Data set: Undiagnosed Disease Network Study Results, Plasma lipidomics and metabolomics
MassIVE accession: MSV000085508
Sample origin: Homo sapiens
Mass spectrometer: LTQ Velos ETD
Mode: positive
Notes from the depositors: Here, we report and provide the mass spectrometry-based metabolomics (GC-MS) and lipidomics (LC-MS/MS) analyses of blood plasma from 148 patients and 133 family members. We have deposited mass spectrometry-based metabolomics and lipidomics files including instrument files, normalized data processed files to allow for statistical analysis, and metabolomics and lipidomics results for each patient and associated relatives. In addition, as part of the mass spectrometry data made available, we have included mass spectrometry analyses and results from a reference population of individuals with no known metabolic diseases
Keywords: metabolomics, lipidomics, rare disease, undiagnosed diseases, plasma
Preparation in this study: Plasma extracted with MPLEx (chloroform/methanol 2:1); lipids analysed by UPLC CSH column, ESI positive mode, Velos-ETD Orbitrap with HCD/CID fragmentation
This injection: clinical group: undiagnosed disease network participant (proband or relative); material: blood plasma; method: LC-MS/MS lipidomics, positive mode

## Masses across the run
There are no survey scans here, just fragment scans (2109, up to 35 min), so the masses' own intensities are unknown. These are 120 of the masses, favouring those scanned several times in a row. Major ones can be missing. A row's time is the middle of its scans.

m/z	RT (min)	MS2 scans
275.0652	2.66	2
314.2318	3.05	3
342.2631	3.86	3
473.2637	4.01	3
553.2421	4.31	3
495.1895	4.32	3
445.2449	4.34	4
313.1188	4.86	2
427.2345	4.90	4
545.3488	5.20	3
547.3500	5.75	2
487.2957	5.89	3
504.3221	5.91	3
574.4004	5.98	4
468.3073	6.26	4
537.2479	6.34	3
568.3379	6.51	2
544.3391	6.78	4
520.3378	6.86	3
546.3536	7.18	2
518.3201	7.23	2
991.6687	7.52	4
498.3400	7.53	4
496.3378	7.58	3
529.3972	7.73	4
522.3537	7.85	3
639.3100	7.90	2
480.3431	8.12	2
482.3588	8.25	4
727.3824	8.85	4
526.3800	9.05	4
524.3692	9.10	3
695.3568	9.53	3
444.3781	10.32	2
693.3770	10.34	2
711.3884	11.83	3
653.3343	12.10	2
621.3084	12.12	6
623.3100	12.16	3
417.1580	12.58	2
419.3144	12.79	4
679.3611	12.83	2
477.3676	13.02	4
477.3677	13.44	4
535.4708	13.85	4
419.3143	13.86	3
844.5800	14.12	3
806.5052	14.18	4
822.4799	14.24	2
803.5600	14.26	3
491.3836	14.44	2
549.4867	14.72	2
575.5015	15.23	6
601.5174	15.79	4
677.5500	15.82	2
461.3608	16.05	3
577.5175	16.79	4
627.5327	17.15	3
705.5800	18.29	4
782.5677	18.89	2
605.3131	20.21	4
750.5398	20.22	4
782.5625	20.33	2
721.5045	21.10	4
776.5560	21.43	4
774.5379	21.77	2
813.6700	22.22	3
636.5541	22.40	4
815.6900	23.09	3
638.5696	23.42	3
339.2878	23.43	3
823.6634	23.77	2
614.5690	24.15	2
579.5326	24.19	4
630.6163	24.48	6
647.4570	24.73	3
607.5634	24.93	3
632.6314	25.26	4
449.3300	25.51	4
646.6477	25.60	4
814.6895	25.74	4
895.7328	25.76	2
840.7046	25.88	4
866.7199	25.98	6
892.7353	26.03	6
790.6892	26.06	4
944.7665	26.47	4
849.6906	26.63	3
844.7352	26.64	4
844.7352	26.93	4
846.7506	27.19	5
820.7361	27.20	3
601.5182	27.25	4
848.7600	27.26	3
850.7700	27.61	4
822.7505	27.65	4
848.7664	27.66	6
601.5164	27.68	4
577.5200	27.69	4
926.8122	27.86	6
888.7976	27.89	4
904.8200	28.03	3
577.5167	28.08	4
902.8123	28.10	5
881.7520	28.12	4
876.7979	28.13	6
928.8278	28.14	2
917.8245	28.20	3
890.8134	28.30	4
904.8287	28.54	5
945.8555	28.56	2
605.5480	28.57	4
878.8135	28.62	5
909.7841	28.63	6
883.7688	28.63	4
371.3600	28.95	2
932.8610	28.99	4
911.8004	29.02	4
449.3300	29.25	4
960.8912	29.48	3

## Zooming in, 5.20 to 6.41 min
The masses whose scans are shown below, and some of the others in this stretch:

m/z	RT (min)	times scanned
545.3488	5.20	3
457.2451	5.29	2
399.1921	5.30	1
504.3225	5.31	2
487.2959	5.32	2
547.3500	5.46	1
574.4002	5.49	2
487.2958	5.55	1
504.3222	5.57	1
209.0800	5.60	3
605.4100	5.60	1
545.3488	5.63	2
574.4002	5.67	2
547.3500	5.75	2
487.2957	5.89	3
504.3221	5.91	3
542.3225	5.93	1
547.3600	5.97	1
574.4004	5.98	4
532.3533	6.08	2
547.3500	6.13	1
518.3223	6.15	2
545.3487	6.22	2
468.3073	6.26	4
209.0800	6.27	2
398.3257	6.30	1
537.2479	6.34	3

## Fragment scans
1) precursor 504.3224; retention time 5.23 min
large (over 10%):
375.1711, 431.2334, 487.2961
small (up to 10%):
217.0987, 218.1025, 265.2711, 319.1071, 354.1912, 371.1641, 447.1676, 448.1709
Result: Ion formula probably C29H47NO4P+. Estimated probability 0.59.
Chance of each structure for C29H43O4P [M+NH4]+: CC(C)(C)c1cc2c(c(C(C)(C)C)c1)OP(=O)(O)Oc1c(cc(C(C)(C)C)cc1C(C)(C)C)C2 (0.47) | not listed (0.53)
Fragment ions: m/z 217.0987 C10H18O3P+ | m/z 375.1711 C21H28O4P+ | m/z 431.2334 C25H36O4P+ | m/z 487.2961 C29H44O4P+

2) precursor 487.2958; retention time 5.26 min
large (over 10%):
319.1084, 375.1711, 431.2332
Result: [M+H]+ of C29H43O4P; best candidate, uncertain: CC(C)(C)c1cc2c(c(C(C)(C)C)c1)OP(=O)(O)Oc1c(cc(C(C)(C)C)cc1C(C)(C)C)C2. Estimated probability 0.54. Likely class: Organic phosphoric acids and derivatives.
Chance of each structure for C29H43O4P [M+H]+: CC(C)(C)c1cc2c(c(C(C)(C)C)c1)OP(=O)(O)Oc1c(cc(C(C)(C)C)cc1C(C)(C)C)C2 (0.54) | CC(C)(C)c1ccc2c(C(C)(C)C)c1Cc1c(C(C)(C)C)ccc(c1C(C)(C)C)OP(=O)(O)O2 (0.04) | COP1(=O)Oc2c(cc(C(C)(C)C)cc2C(C)(C)C)-c2cc(C(C)(C)C)cc(C(C)(C)C)c2O1 (0.04) | CC(C)(C)c1cc2c(c(C(C)(C)C)c1)Cc1c(cc(C(C)(C)C)cc1C(C)(C)C)OP(=O)(O)O2 (0.04) | not listed (0.34)
Fragment ions: m/z 319.1084 C17H20O4P+ | m/z 375.1711 C21H28O4P+ | m/z 431.2332 C25H36O4P+

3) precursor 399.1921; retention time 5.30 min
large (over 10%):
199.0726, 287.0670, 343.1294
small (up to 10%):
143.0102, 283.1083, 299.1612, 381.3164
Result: Ion formula probably C22H27N2O5+. This scan alone may not settle the call. Estimated probability 0.65.
Fragment ions: m/z 343.1294 C18H19N2O5+

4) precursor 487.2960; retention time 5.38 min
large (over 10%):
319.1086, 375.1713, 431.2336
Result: [M+H]+ of C29H43O4P; best candidate, uncertain: CC(C)(C)c1cc2c(c(C(C)(C)C)c1)OP(=O)(O)Oc1c(cc(C(C)(C)C)cc1C(C)(C)C)C2. Estimated probability 0.54. Likely class: Organic phosphoric acids and derivatives.
Chance of each structure for C29H43O4P [M+H]+: CC(C)(C)c1cc2c(c(C(C)(C)C)c1)OP(=O)(O)Oc1c(cc(C(C)(C)C)cc1C(C)(C)C)C2 (0.54) | CC(C)(C)c1ccc2c(C(C)(C)C)c1Cc1c(C(C)(C)C)ccc(c1C(C)(C)C)OP(=O)(O)O2 (0.04) | COP1(=O)Oc2c(cc(C(C)(C)C)cc2C(C)(C)C)-c2cc(C(C)(C)C)cc(C(C)(C)C)c2O1 (0.04) | CC(C)(C)c1cc2c(c(C(C)(C)C)c1)Cc1c(cc(C(C)(C)C)cc1C(C)(C)C)OP(=O)(O)O2 (0.04) | not listed (0.34)
Fragment ions: m/z 319.1086 C17H20O4P+ | m/z 375.1713 C21H28O4P+ | m/z 431.2336 C25H36O4P+

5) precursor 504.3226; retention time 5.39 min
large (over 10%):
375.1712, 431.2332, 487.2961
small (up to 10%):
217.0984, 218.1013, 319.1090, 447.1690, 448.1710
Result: Elutes with scan 2, and together they fit one molecule, C29H43O4P, as [M+H]+ there and [M+NH4]+ here. That would make the ion C29H47NO4P+.
Chance of each structure for C29H43O4P [M+NH4]+: CC(C)(C)c1cc2c(c(C(C)(C)C)c1)OP(=O)(O)Oc1c(cc(C(C)(C)C)cc1C(C)(C)C)C2 (0.47) | not listed (0.53)
Fragment ions: m/z 217.0984 C10H18O3P+ | m/z 319.1090 C17H20O4P+ | m/z 375.1712 C21H28O4P+ | m/z 431.2332 C25H36O4P+ | m/z 487.2961 C29H44O4P+

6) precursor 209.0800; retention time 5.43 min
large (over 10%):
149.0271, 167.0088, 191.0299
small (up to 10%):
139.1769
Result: Ion formula probably C11H13O4+. This scan alone may not settle the call. Some main peaks are unassigned, so the spectrum may be mixed.

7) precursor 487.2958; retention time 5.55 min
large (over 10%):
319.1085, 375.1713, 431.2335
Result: [M+H]+ of C29H43O4P; best candidate, uncertain: CC(C)(C)c1cc2c(c(C(C)(C)C)c1)OP(=O)(O)Oc1c(cc(C(C)(C)C)cc1C(C)(C)C)C2. Estimated probability 0.54. Likely class: Organic phosphoric acids and derivatives.
Chance of each structure for C29H43O4P [M+H]+: CC(C)(C)c1cc2c(c(C(C)(C)C)c1)OP(=O)(O)Oc1c(cc(C(C)(C)C)cc1C(C)(C)C)C2 (0.54) | CC(C)(C)c1ccc2c(C(C)(C)C)c1Cc1c(C(C)(C)C)ccc(c1C(C)(C)C)OP(=O)(O)O2 (0.04) | COP1(=O)Oc2c(cc(C(C)(C)C)cc2C(C)(C)C)-c2cc(C(C)(C)C)cc(C(C)(C)C)c2O1 (0.04) | CC(C)(C)c1cc2c(c(C(C)(C)C)c1)Cc1c(cc(C(C)(C)C)cc1C(C)(C)C)OP(=O)(O)O2 (0.04) | not listed (0.34)
Fragment ions: m/z 319.1085 C17H20O4P+ | m/z 375.1713 C21H28O4P+ | m/z 431.2335 C25H36O4P+

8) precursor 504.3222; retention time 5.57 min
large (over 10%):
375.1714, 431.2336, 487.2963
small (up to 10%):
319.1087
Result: Appears at about the same time as scan 7, and the two masses fit one molecule, C29H43O4P, as [M+H]+ there and [M+NH4]+ here. That would make the ion C29H47NO4P+.
Chance of each structure for C29H43O4P [M+NH4]+: CC(C)(C)c1cc2c(c(C(C)(C)C)c1)OP(=O)(O)Oc1c(cc(C(C)(C)C)cc1C(C)(C)C)C2 (0.47) | not listed (0.53)
Fragment ions: m/z 319.1087 C17H20O4P+ | m/z 375.1714 C21H28O4P+ | m/z 431.2336 C25H36O4P+ | m/z 487.2963 C29H44O4P+

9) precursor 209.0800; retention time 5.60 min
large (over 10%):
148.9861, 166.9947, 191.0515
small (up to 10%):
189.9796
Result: Ion formula probably C11H13O4+. This scan alone may not settle the call. Some main peaks are unassigned, so the spectrum may be mixed.

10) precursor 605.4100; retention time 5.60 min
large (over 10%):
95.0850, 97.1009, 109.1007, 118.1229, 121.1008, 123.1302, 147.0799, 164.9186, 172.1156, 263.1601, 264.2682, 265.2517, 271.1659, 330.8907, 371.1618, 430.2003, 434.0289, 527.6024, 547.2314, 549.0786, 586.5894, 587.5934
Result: Fragments with one fitting formula: 121.1008 C9H13+, 118.1229 C6H16NO+, 109.1007 C8H13+, 97.1009 C7H13+, 95.0850 C7H11+.

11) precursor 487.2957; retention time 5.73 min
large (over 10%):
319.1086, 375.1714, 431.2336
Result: [M+H]+ of C29H43O4P; best candidate, uncertain: CC(C)(C)c1cc2c(c(C(C)(C)C)c1)OP(=O)(O)Oc1c(cc(C(C)(C)C)cc1C(C)(C)C)C2. Estimated probability 0.54. Likely class: Organic phosphoric acids and derivatives.
Chance of each structure for C29H43O4P [M+H]+: CC(C)(C)c1cc2c(c(C(C)(C)C)c1)OP(=O)(O)Oc1c(cc(C(C)(C)C)cc1C(C)(C)C)C2 (0.54) | CC(C)(C)c1ccc2c(C(C)(C)C)c1Cc1c(C(C)(C)C)ccc(c1C(C)(C)C)OP(=O)(O)O2 (0.04) | COP1(=O)Oc2c(cc(C(C)(C)C)cc2C(C)(C)C)-c2cc(C(C)(C)C)cc(C(C)(C)C)c2O1 (0.04) | CC(C)(C)c1cc2c(c(C(C)(C)C)c1)Cc1c(cc(C(C)(C)C)cc1C(C)(C)C)OP(=O)(O)O2 (0.04) | not listed (0.34)
Fragment ions: m/z 319.1086 C17H20O4P+ | m/z 375.1714 C21H28O4P+ | m/z 431.2336 C25H36O4P+

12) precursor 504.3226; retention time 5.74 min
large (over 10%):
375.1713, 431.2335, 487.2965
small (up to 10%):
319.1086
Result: Comes out with scan 11, and the two masses fit one molecule, C29H43O4P, as [M+H]+ there and [M+NH4]+ here. The ion is then C29H47NO4P+.
Chance of each structure for C29H43O4P [M+NH4]+: CC(C)(C)c1cc2c(c(C(C)(C)C)c1)OP(=O)(O)Oc1c(cc(C(C)(C)C)cc1C(C)(C)C)C2 (0.47) | not listed (0.53)
Fragment ions: m/z 319.1086 C17H20O4P+ | m/z 375.1713 C21H28O4P+ | m/z 431.2335 C25H36O4P+ | m/z 487.2965 C29H44O4P+

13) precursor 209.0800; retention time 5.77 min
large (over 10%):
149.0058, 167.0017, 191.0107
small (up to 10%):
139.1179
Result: Ion formula probably C11H13O4+. Some main peaks are unassigned, so the spectrum may be mixed.

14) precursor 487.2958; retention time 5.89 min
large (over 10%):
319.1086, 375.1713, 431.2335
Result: [M+H]+ of C29H43O4P; best candidate, uncertain: CC(C)(C)c1cc2c(c(C(C)(C)C)c1)OP(=O)(O)Oc1c(cc(C(C)(C)C)cc1C(C)(C)C)C2. Estimated probability 0.54. Likely class: Organic phosphoric acids and derivatives.
Chance of each structure for C29H43O4P [M+H]+: CC(C)(C)c1cc2c(c(C(C)(C)C)c1)OP(=O)(O)Oc1c(cc(C(C)(C)C)cc1C(C)(C)C)C2 (0.54) | CC(C)(C)c1ccc2c(C(C)(C)C)c1Cc1c(C(C)(C)C)ccc(c1C(C)(C)C)OP(=O)(O)O2 (0.04) | COP1(=O)Oc2c(cc(C(C)(C)C)cc2C(C)(C)C)-c2cc(C(C)(C)C)cc(C(C)(C)C)c2O1 (0.04) | CC(C)(C)c1cc2c(c(C(C)(C)C)c1)Cc1c(cc(C(C)(C)C)cc1C(C)(C)C)OP(=O)(O)O2 (0.04) | not listed (0.34)
Fragment ions: m/z 319.1086 C17H20O4P+ | m/z 375.1713 C21H28O4P+ | m/z 431.2335 C25H36O4P+

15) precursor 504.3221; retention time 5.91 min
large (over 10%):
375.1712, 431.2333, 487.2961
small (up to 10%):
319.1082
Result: Elutes with scan 11, and together they fit one molecule, C29H43O4P, as [M+H]+ there and [M+NH4]+ here. The ion is then C29H47NO4P+.
Chance of each structure for C29H43O4P [M+NH4]+: CC(C)(C)c1cc2c(c(C(C)(C)C)c1)OP(=O)(O)Oc1c(cc(C(C)(C)C)cc1C(C)(C)C)C2 (0.47) | not listed (0.53)
Fragment ions: m/z 319.1082 C17H20O4P+ | m/z 375.1712 C21H28O4P+ | m/z 431.2333 C25H36O4P+ | m/z 487.2961 C29H44O4P+

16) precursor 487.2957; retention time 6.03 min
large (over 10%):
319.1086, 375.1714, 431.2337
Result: [M+H]+ of C29H43O4P; best candidate, uncertain: CC(C)(C)c1cc2c(c(C(C)(C)C)c1)OP(=O)(O)Oc1c(cc(C(C)(C)C)cc1C(C)(C)C)C2. Estimated probability 0.54. Likely class: Organic phosphoric acids and derivatives.
Chance of each structure for C29H43O4P [M+H]+: CC(C)(C)c1cc2c(c(C(C)(C)C)c1)OP(=O)(O)Oc1c(cc(C(C)(C)C)cc1C(C)(C)C)C2 (0.54) | CC(C)(C)c1ccc2c(C(C)(C)C)c1Cc1c(C(C)(C)C)ccc(c1C(C)(C)C)OP(=O)(O)O2 (0.04) | COP1(=O)Oc2c(cc(C(C)(C)C)cc2C(C)(C)C)-c2cc(C(C)(C)C)cc(C(C)(C)C)c2O1 (0.04) | CC(C)(C)c1cc2c(c(C(C)(C)C)c1)Cc1c(cc(C(C)(C)C)cc1C(C)(C)C)OP(=O)(O)O2 (0.04) | not listed (0.34)
Fragment ions: m/z 319.1086 C17H20O4P+ | m/z 375.1714 C21H28O4P+ | m/z 431.2337 C25H36O4P+

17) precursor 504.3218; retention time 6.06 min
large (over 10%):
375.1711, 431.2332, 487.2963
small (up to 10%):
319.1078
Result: This mass peaks at the same time as that of scan 11, and the two masses fit one molecule, C29H43O4P, as [M+H]+ there and [M+NH4]+ here. That would make the ion C29H47NO4P+.
Chance of each structure for C29H43O4P [M+NH4]+: CC(C)(C)c1cc2c(c(C(C)(C)C)c1)OP(=O)(O)Oc1c(cc(C(C)(C)C)cc1C(C)(C)C)C2 (0.47) | not listed (0.53)
Fragment ions: m/z 319.1078 C17H20O4P+ | m/z 375.1711 C21H28O4P+ | m/z 431.2332 C25H36O4P+ | m/z 487.2963 C29H44O4P+

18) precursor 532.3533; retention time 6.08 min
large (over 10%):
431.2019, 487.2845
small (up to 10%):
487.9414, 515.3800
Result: Formula candidates: C31H51NO4P+ 0.57. If right, neutral C31H50NO4P, [M+H]+.

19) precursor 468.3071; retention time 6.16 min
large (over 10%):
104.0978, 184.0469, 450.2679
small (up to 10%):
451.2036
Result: Composition C22H47NO7P+; not identified further. This scan alone may not settle the call. Some main peaks are unassigned, so the spectrum may be mixed.

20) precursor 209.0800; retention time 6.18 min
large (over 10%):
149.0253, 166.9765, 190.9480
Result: Ion C11H13O4+, likely [M+H]+ of C11H12O4; structure open. Some main peaks are unassigned, so the spectrum may be mixed.

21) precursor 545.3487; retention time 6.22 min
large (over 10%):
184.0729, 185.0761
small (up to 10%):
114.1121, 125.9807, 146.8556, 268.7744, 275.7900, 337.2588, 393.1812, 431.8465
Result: Ion formula probably C31H50N2O4P+. Another ion of the same compound would help confirm this. Estimated probability 0.57.
Fragment ions: m/z 184.0729 C5H15NO4P+

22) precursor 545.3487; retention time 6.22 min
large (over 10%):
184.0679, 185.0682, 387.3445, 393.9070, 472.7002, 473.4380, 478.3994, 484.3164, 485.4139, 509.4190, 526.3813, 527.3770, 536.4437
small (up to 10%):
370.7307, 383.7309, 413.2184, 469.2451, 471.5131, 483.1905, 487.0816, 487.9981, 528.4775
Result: Ion formula probably C31H50N2O4P+. Another ion of the same compound would help confirm this. Some main peaks are unassigned, so the spectrum may be mixed.

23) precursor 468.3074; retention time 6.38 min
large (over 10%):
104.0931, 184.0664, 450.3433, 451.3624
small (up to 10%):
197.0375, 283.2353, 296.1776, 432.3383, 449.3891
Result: Composition C22H47NO7P+; not identified further. This scan alone may not settle the call. Some main peaks are unassigned, so the spectrum may be mixed.

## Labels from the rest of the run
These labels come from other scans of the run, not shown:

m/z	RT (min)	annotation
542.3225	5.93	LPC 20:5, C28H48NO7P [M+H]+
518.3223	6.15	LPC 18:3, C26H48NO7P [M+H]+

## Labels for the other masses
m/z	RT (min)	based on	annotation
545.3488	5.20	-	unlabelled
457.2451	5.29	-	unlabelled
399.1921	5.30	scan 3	tentatively C22H27N2O5+
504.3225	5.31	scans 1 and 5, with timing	probably [M+NH4]+ of the molecule that gives 487.2959 (C29H43O4P), usually a lab contaminant
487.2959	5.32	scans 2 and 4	tentatively CC(C)(C)c1cc2c(c(C(C)(C)C)c1)OP(=O)(O)Oc1c(cc(C(C)(C)C)cc1C(C)(C)C)C2, C29H43O4P [M+H]+, usually a lab contaminant
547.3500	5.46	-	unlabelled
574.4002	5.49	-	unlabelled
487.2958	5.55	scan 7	tentatively CC(C)(C)c1cc2c(c(C(C)(C)C)c1)OP(=O)(O)Oc1c(cc(C(C)(C)C)cc1C(C)(C)C)C2, C29H43O4P [M+H]+, usually a lab contaminant
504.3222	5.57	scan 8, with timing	probably [M+NH4]+ of the molecule that gives 487.2958 (C29H43O4P), usually a lab contaminant
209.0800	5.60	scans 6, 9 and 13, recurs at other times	tentatively C11H13O4+ (the spectrum may be mixed) (perhaps background, or a peak's tail)
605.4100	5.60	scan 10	unlabelled
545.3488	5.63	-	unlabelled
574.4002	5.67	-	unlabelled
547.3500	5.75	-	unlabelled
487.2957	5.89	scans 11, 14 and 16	tentatively CC(C)(C)c1cc2c(c(C(C)(C)C)c1)OP(=O)(O)Oc1c(cc(C(C)(C)C)cc1C(C)(C)C)C2, C29H43O4P [M+H]+, usually a lab contaminant
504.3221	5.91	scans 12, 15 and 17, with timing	probably [M+NH4]+ of the molecule that gives 487.2957 (C29H43O4P), usually a lab contaminant
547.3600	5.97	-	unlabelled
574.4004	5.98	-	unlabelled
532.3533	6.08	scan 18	unlabelled
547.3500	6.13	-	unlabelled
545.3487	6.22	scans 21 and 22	tentatively C31H50N2O4P+
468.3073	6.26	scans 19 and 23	probably C22H47NO7P+ (the spectrum may be mixed)
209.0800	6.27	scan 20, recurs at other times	probably C11H12O4 [M+H]+ (the spectrum may be mixed) (perhaps background, or a peak's tail)
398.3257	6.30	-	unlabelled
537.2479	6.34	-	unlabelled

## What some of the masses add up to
- At 5.32 min, 2 masses probably come from one molecule, tentatively CC(C)(C)c1cc2c(c(C(C)(C)C)c1)OP(=O)(O)Oc1c(cc(C(C)(C)C)cc1C(C)(C)C)C2 (C29H43O4P), usually a lab contaminant: 487.2959 [M+H]+ and 504.3225 [M+NH4]+.
- At 5.55 min, 2 masses probably come from one molecule, tentatively CC(C)(C)c1cc2c(c(C(C)(C)C)c1)OP(=O)(O)Oc1c(cc(C(C)(C)C)cc1C(C)(C)C)C2 (C29H43O4P), usually a lab contaminant: 487.2958 [M+H]+ and 504.3222 [M+NH4]+.
- At 5.89 min, 2 masses probably come from one molecule, tentatively CC(C)(C)c1cc2c(c(C(C)(C)C)c1)OP(=O)(O)Oc1c(cc(C(C)(C)C)cc1C(C)(C)C)C2 (C29H43O4P), usually a lab contaminant: 487.2957 [M+H]+ and 504.3221 [M+NH4]+.